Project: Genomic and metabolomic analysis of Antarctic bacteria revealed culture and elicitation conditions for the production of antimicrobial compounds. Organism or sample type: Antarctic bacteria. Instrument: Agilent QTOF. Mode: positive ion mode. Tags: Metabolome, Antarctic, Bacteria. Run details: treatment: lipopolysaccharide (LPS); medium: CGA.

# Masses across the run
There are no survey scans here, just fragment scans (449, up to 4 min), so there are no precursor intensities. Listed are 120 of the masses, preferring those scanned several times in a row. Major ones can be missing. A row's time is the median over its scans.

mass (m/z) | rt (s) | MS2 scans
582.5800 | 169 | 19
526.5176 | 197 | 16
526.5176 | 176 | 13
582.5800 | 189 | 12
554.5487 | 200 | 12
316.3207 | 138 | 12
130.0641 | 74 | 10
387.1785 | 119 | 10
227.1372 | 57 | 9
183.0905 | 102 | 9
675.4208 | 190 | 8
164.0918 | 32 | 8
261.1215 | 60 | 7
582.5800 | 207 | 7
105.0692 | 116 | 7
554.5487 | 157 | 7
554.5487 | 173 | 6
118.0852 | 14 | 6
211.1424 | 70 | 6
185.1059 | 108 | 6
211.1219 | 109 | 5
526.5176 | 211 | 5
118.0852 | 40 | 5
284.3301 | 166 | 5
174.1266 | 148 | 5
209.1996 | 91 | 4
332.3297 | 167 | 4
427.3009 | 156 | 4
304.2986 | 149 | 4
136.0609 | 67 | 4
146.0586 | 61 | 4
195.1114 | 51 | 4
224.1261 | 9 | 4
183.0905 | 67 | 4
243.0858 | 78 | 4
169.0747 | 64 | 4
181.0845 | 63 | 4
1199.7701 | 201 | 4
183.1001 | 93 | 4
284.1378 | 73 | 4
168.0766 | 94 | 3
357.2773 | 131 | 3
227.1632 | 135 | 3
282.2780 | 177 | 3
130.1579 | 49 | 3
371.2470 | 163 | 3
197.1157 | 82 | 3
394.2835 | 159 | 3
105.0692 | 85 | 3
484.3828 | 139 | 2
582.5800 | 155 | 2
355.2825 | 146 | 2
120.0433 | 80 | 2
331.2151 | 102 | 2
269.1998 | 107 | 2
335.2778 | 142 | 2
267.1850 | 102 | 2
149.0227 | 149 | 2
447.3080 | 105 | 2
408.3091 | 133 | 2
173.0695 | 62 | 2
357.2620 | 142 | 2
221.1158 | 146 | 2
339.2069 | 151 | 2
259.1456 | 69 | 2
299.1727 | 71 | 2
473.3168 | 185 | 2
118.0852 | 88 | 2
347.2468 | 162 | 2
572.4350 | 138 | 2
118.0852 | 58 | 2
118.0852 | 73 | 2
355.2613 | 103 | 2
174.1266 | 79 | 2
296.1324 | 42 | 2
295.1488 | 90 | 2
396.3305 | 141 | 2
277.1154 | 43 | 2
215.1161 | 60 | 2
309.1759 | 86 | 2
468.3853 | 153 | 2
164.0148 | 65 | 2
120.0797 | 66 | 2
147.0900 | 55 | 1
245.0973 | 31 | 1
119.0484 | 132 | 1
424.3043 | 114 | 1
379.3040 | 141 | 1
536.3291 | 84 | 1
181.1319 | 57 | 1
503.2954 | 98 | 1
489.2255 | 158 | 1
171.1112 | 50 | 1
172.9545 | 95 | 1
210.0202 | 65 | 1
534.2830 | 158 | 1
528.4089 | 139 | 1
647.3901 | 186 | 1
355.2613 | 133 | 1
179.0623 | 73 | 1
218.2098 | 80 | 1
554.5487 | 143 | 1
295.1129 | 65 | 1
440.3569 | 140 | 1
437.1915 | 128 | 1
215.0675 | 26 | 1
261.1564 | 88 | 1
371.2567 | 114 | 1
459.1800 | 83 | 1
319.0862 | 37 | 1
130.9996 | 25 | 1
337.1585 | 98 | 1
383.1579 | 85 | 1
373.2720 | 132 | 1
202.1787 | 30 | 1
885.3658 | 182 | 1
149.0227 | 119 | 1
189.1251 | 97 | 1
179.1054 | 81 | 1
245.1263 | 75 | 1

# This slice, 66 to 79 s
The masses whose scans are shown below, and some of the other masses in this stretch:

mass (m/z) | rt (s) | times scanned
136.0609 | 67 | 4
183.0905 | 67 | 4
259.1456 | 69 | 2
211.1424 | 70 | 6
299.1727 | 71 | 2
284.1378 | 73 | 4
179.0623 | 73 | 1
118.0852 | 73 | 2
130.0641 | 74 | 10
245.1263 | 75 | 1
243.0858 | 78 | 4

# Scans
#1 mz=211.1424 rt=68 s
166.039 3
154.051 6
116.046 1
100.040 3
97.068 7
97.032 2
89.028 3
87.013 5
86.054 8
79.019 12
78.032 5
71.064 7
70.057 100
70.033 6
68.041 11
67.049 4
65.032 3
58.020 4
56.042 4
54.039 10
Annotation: Tentative composition C11H19N2O2+. A better scan would help confirm this. Much of the strong signal is not assigned to this ion.

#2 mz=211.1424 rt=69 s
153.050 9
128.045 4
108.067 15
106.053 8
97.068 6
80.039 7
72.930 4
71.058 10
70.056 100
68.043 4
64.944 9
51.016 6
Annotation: Tentative composition C11H19N2O2+. A better scan would help confirm this. Much of the strong signal is not assigned to this ion.

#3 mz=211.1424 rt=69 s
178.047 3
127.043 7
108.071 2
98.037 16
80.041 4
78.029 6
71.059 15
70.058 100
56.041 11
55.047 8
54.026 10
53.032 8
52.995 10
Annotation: The ion is C11H19N2O2+. A better scan would help confirm this. Much of the strong signal is not assigned to this ion.

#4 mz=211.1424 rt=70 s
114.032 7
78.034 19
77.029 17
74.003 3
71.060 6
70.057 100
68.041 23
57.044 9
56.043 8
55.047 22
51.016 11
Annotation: Tentative composition C11H19N2O2+. A better scan would help confirm this. Much of the strong signal is not assigned to this ion.

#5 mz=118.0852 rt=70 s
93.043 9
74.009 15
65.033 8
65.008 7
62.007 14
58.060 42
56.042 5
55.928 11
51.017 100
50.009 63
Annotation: The ion is C5H12NO2+. A better scan would help confirm this. Much of the strong signal is not assigned to this ion.

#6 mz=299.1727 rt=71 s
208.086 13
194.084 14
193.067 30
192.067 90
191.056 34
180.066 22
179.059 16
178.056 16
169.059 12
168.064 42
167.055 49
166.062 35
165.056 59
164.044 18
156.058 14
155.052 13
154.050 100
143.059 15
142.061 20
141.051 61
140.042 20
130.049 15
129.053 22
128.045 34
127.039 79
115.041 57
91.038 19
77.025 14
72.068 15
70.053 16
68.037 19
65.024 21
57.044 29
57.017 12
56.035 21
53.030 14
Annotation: By mass alone: 91.038 C3H7O3+, 57.044 C2H5N2+. Formula: undetermined. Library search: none.

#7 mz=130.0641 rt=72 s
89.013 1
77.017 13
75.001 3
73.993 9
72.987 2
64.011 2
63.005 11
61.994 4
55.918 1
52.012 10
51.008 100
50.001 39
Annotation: The ion is C9H8N+. A better scan would help confirm this. Much of the strong signal is not assigned to this ion.

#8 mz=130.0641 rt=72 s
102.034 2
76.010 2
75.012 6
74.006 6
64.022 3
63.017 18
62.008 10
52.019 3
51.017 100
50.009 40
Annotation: Tentative composition C9H8N+. Much of the strong signal is not assigned to this ion.

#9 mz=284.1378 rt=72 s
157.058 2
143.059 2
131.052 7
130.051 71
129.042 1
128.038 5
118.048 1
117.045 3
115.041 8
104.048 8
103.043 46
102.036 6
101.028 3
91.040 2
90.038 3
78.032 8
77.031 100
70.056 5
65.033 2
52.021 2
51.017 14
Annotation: The ion is C16H18N3O2+. A better scan would help confirm this.

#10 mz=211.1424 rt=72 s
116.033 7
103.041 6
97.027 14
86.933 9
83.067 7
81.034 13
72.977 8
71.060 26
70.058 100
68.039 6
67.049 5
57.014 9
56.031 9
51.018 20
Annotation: The ion is C11H19N2O2+. A better scan would help confirm this. Much of the strong signal is not assigned to this ion.

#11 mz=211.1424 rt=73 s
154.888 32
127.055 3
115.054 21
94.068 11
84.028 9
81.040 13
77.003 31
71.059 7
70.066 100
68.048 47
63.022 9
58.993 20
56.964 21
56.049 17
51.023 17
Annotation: C11H19N2O2+; most likely C11H18N2O2 as [M+H]+. No structure assigned.
Structure candidates for C11H18N2O2 [M+H]+, most likely first: 0.19 Cyclo(proline-leucine), CC(C)CC1NC(=O)C2CCCN2C1=O; 0.81 none of these
Peak formulas, by exact mass: m/z 115.054 C9H7+; m/z 71.059 C3H7N2+ (loss of C8H12O2); m/z 70.066 C4H8N+ (loss of C7H11NO2); m/z 68.048 C4H6N+ (loss of C7H13NO2); m/z 63.022 C5H3+ (loss of C6H16N2O2); m/z 56.049 C3H6N+ (loss of C8H13NO2); m/z 51.023 C4H3+ (loss of C7H16N2O2)

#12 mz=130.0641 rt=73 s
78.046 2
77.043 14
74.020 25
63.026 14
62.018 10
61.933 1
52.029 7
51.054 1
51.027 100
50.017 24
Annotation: The ion is C9H8N+. Much of the strong signal is not assigned to this ion.

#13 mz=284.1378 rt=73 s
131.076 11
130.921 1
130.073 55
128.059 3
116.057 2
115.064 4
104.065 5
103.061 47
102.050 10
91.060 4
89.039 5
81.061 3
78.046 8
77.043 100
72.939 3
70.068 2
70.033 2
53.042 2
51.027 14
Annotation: The ion is C16H18N3O2+. Much of the strong signal is not assigned to this ion.

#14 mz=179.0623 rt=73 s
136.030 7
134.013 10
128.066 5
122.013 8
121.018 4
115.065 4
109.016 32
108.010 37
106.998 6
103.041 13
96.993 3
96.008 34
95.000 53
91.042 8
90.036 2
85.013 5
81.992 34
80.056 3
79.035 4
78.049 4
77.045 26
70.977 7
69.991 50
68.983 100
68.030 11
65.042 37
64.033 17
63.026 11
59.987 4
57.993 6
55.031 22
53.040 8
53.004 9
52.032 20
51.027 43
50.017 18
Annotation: Tentative composition C9H11N2S+. A better scan would help confirm this. Much of the strong signal is not assigned to this ion.

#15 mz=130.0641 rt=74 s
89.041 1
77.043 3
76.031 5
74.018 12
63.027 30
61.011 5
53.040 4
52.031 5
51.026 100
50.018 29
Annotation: The ion is C9H8N+. A better scan would help confirm this. Much of the strong signal is not assigned to this ion.

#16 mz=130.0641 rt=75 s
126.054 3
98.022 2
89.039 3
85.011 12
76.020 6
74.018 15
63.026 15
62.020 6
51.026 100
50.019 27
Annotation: The ion is C9H8N+. A better scan would help confirm this. Much of the strong signal is not assigned to this ion.

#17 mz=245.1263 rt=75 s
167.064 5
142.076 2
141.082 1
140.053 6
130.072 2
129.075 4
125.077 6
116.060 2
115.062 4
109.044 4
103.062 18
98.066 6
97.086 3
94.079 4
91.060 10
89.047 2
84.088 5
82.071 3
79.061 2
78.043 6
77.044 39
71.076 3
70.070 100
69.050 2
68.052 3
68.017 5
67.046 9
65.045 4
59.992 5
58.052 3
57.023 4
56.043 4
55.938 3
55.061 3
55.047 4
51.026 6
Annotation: C14H17N2O2+; most likely C14H16N2O2 as [M+H]+. No structure assigned. Much of the strong signal is not assigned to this ion.

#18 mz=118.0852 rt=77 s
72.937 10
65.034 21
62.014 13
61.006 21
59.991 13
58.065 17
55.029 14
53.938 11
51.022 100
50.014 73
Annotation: Tentative composition C5H12NO2+.
Peak formulas, by exact mass: m/z 58.065 C3H8N+ (loss of C2H4O2); m/z 51.022 C4H3+

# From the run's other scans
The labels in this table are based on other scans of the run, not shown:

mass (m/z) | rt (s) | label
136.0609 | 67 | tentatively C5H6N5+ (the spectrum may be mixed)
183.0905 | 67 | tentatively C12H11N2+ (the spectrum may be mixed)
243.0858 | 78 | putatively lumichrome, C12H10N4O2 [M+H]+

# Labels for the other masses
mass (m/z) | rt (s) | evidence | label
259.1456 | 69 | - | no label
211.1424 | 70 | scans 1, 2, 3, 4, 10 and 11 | probably C11H18N2O2 [M+H]+
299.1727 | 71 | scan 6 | no label
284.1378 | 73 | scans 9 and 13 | probably C16H18N3O2+
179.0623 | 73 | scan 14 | tentatively C9H11N2S+ (the spectrum may be mixed)
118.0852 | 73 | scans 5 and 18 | probably C5H12NO2+ (the spectrum may be mixed)
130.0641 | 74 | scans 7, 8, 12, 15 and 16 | probably C9H8N+ (the spectrum may be mixed)
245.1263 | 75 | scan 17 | probably C14H16N2O2 [M+H]+ (the spectrum may be mixed)